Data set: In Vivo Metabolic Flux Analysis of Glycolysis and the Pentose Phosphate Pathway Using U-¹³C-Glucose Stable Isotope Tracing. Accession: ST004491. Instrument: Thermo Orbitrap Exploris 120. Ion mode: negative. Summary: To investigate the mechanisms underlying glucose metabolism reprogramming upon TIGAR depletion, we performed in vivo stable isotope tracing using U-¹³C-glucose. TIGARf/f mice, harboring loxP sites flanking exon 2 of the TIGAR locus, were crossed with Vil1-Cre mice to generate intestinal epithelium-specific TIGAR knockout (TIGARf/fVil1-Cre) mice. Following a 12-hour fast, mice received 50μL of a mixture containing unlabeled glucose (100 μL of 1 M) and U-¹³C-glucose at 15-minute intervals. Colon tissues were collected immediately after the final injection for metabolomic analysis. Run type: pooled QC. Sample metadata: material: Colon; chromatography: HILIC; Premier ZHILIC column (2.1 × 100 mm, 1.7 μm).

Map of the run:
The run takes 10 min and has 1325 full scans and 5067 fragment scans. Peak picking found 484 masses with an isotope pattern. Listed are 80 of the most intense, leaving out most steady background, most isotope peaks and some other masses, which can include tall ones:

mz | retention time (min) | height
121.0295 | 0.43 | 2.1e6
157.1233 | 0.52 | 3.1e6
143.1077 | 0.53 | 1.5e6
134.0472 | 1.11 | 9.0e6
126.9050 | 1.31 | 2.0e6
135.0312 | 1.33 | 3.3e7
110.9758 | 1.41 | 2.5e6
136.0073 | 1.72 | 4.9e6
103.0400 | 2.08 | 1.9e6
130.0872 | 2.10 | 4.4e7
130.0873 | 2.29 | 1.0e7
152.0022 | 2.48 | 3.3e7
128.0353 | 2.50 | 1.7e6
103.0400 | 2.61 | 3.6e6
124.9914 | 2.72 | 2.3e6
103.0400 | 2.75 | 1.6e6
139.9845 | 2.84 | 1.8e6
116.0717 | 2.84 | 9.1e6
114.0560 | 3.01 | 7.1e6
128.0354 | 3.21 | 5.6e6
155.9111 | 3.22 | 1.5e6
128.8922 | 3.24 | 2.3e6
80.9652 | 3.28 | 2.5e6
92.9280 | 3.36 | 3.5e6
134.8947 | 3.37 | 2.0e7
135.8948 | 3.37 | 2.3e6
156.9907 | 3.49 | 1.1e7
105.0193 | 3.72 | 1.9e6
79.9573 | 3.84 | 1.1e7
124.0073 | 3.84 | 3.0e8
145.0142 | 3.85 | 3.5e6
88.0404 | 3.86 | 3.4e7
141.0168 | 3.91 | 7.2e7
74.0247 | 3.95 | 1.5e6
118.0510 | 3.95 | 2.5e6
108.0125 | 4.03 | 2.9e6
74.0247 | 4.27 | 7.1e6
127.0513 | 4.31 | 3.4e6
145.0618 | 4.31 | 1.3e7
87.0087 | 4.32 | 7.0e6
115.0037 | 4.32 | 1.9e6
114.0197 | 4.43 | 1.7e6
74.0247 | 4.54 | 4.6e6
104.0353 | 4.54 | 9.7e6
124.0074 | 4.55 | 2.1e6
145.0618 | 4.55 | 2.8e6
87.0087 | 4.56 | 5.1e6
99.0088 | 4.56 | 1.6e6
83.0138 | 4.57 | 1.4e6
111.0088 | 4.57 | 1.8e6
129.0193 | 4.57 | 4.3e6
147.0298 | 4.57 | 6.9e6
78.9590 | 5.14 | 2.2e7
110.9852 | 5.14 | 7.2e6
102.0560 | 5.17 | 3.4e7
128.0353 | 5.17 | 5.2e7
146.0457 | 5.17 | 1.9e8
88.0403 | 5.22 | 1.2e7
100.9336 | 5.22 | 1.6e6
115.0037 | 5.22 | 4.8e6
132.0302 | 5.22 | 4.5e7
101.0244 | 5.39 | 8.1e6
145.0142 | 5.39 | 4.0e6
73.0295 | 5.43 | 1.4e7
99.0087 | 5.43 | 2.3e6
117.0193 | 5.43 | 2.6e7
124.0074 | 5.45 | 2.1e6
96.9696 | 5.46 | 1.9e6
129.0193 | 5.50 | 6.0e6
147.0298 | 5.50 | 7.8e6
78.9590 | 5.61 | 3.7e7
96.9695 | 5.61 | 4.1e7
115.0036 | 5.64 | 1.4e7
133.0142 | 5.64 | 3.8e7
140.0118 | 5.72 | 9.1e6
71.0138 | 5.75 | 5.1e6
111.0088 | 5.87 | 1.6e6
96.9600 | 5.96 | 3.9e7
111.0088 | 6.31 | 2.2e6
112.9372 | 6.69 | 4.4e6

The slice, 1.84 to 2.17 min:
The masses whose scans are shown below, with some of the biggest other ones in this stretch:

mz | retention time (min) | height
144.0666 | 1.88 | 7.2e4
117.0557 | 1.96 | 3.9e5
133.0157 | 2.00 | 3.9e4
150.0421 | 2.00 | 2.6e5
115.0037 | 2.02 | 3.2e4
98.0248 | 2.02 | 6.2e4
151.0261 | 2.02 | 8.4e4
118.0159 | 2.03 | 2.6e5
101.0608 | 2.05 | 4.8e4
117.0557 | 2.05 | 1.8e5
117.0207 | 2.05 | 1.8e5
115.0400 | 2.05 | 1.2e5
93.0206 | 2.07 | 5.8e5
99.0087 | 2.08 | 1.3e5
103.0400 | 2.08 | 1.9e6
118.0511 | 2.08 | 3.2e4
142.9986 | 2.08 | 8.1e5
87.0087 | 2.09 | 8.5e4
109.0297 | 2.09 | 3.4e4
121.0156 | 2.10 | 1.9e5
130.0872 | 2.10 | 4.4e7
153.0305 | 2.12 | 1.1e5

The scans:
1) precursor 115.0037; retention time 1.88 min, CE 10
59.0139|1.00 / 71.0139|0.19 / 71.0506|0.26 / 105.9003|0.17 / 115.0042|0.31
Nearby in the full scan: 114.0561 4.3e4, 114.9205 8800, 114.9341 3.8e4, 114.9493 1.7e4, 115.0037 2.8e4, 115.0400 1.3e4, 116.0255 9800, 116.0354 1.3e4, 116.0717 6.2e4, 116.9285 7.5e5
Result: Ion C4H3O4-, likely [M-H]- of C4H4O4; structure open. The spectrum may be mixed.
Peak formulas, by exact mass:
- m/z 59.0139 C2H3O2- (loss of C2O2)
- m/z 71.0139 C3H3O2- (loss of CO2)
- m/z 115.0042 C4H3O4- (precursor)
Structure candidates for C4H4O4 [M-H]-, most likely first:
- 7% 4-hydroxyoxolane-2,3-dione, O=C1OCC(O)C1=O (in silico)
- 6% 3-hydroxyoxolane-2,5-dione, O=C1CC(O)C(=O)O1
- 87% none of these

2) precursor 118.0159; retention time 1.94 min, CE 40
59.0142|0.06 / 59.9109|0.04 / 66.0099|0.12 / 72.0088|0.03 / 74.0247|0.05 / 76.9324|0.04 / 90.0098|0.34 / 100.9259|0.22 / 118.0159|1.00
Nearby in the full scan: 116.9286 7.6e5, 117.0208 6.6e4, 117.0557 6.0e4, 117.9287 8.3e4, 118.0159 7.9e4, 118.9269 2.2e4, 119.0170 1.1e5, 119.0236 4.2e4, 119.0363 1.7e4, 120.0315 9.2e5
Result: Fragments with one fitting formula: 74.0247 C2H4NO2-, 72.0088 C2H2NO2-, 59.0142 C2H3O2-. The spectrum may be mixed.

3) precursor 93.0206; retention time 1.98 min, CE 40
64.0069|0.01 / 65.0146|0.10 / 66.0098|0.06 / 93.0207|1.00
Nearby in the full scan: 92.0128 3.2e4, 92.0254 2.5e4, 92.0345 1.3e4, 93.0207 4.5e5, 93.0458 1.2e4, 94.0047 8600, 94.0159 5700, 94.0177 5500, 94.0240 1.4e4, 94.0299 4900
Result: Ion C3HN4-, likely [M-H]- of C3H2N4; structure open.

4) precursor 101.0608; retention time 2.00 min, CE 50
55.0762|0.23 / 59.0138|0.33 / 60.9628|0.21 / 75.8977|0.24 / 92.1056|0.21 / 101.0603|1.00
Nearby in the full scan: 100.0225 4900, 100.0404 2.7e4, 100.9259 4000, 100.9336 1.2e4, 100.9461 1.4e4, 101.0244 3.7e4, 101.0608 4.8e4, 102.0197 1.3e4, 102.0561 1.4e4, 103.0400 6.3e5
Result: Ion C5H9O2-, likely [M-H]- of C5H10O2; structure open. The spectrum may be mixed.

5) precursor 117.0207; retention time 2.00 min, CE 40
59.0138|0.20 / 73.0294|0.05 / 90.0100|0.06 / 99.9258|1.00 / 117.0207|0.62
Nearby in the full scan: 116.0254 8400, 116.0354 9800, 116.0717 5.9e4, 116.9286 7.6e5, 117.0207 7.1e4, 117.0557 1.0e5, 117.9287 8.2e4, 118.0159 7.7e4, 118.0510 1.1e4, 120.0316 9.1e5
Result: Likely inorganic or metal-containing ion. The spectrum may be mixed.

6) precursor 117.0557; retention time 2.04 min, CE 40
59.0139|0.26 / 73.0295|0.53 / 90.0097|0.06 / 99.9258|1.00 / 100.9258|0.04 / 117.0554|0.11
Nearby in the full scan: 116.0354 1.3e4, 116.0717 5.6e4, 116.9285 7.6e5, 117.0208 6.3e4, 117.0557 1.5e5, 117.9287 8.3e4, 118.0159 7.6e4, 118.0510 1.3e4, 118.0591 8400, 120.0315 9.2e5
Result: The ion is C5H9O3-. This scan alone may not settle the call. The spectrum may be mixed.

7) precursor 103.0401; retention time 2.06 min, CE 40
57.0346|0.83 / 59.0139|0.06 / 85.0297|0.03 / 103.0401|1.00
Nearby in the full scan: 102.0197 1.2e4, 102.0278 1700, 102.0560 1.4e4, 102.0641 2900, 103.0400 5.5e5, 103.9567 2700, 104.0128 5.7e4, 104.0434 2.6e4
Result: The ion is C4H7O3-.
Peak formulas, by exact mass:
- m/z 57.0346 C3H5O- (loss of CH2O2)
- m/z 59.0139 C2H3O2- (loss of C2H4O)
- m/z 103.0401 C4H7O3- (precursor)

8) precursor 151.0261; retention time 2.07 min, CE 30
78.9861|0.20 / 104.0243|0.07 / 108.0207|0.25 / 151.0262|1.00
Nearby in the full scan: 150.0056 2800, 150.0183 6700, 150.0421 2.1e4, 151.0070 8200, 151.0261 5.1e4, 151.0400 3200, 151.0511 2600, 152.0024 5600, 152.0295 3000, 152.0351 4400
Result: The ion is C5H3N4O2-.

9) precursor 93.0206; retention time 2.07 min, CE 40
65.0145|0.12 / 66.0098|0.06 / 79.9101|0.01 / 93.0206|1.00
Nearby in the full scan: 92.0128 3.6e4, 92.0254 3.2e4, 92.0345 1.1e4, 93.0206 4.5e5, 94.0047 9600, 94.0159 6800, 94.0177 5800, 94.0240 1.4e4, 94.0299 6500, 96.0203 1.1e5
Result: Ion C3HN4-, likely [M-H]- of C3H2N4; structure open.

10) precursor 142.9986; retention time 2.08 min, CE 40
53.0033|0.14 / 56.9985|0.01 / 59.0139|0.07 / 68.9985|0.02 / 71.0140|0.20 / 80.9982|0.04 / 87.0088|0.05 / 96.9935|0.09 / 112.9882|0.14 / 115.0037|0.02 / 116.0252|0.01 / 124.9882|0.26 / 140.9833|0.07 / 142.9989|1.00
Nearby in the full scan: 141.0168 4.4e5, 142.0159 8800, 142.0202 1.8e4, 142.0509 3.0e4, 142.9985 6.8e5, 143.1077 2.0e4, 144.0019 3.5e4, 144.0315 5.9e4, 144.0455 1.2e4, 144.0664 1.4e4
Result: The ion is C5H3O5-.
Peak formulas, by exact mass:
- m/z 53.0033 C3HO- (loss of C2H2O4)
- m/z 56.9985 C2HO2- (loss of C3H2O3)
- m/z 59.0139 C2H3O2- (loss of C3O3)
- m/z 68.9985 C3HO2- (loss of C2H2O3)
- m/z 71.0140 C3H3O2- (loss of C2O3)
- m/z 80.9982 C4HO2- (loss of CH2O3)
- m/z 87.0088 C3H3O3- (loss of C2O2)
- m/z 96.9935 C4HO3- (loss of CH2O2)
- m/z 112.9882 C4HO4- (loss of CH2O)
- m/z 115.0037 C4H3O4- (loss of CO)
- m/z 142.9989 C5H3O5- (precursor)

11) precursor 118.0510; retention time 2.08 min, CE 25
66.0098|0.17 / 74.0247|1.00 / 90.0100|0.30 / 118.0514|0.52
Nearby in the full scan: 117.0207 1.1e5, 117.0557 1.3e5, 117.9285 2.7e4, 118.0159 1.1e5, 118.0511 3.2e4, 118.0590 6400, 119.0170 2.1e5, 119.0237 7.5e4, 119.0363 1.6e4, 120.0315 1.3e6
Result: The ion is C4H8NO3-. Likely class: Carboxylic acids and derivatives.
Peak formulas, by exact mass:
- m/z 74.0247 C2H4NO2- (loss of C2H4O)
- m/z 118.0514 C4H8NO3- (precursor)

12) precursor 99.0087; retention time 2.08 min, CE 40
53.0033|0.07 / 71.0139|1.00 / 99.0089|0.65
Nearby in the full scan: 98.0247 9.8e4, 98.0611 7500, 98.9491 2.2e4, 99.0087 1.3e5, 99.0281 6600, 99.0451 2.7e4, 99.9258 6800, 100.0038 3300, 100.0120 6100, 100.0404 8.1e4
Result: The ion is C4H3O3-.
Peak formulas, by exact mass:
- m/z 53.0033 C3HO- (loss of CH2O2)
- m/z 71.0139 C3H3O2- (loss of CO)
- m/z 99.0089 C4H3O3- (precursor)

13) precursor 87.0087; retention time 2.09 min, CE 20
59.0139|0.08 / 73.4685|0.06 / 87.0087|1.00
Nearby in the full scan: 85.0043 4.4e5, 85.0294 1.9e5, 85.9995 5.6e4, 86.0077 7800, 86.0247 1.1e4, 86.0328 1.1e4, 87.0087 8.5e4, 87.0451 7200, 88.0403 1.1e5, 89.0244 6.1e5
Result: The ion is C3H3O3-. May be an in-source fragment.
Peak formulas, by exact mass:
- m/z 59.0139 C2H3O2- (loss of CO)
- m/z 87.0087 C3H3O3- (precursor)

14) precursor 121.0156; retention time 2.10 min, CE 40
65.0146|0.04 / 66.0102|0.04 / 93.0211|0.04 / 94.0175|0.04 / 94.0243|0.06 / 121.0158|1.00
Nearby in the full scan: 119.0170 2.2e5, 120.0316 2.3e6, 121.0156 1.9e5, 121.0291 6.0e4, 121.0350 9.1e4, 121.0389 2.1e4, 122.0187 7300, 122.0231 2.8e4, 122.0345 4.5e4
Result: Ion formula probably C4HN4O-.
Peak formulas, by exact mass:
- m/z 65.0146 C3HN2- (loss of CN2O)
- m/z 121.0158 C4HN4O- (precursor)

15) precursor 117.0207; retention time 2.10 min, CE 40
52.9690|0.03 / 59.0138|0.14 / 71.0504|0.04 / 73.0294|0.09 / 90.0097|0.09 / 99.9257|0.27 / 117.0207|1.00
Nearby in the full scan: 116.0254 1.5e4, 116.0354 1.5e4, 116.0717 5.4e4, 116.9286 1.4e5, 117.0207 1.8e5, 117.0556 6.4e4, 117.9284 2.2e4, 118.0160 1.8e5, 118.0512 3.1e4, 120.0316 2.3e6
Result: Likely inorganic or metal-containing ion. This scan alone may not settle the call. The spectrum may be mixed.

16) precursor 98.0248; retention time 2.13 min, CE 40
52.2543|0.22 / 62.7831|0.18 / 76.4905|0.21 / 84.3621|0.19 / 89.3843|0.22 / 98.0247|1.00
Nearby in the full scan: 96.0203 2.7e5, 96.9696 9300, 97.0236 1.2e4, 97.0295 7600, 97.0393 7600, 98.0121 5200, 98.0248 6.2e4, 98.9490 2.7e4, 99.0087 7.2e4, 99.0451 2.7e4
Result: Ion formula probably C4H4NO2-. May be an in-source fragment.

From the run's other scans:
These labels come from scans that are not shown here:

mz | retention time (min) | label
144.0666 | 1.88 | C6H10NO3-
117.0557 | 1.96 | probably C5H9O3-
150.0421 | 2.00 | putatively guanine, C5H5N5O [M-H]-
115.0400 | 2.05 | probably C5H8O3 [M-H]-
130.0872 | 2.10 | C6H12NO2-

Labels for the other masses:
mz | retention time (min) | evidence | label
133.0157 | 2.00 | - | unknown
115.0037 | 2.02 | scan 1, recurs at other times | probably C4H4O4 [M-H]- (the spectrum may be mixed) (perhaps background, or a peak's tail)
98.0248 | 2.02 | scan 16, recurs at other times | tentatively C4H4NO2- (perhaps background, or a peak's tail)
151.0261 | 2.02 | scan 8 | probably C5H3N4O2-
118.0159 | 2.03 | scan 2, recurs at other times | unknown (perhaps background, or a peak's tail)
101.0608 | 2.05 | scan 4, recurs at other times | probably C5H10O2 [M-H]- (the spectrum may be mixed) (perhaps background, or a peak's tail)
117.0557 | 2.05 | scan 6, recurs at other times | probably C5H9O3- (the spectrum may be mixed) (perhaps background, or a peak's tail)
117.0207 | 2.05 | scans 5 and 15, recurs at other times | probably an inorganic or metal-containing ion (perhaps background, or a peak's tail)
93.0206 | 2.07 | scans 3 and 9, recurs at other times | probably C3H2N4 [M-H]- (perhaps background, or a peak's tail)
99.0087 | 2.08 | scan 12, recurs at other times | C4H3O3- (perhaps background, or a peak's tail)
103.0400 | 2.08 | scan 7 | C4H7O3-
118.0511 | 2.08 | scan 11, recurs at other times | C4H8NO3- (perhaps background, or a peak's tail)
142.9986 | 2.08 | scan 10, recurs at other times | C5H3O5- (perhaps background, or a peak's tail)
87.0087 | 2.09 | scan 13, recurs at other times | probably C3H3O3- (perhaps background, or a peak's tail)
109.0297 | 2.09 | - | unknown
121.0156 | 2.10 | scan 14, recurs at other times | tentatively C4HN4O- (perhaps background, or a peak's tail)
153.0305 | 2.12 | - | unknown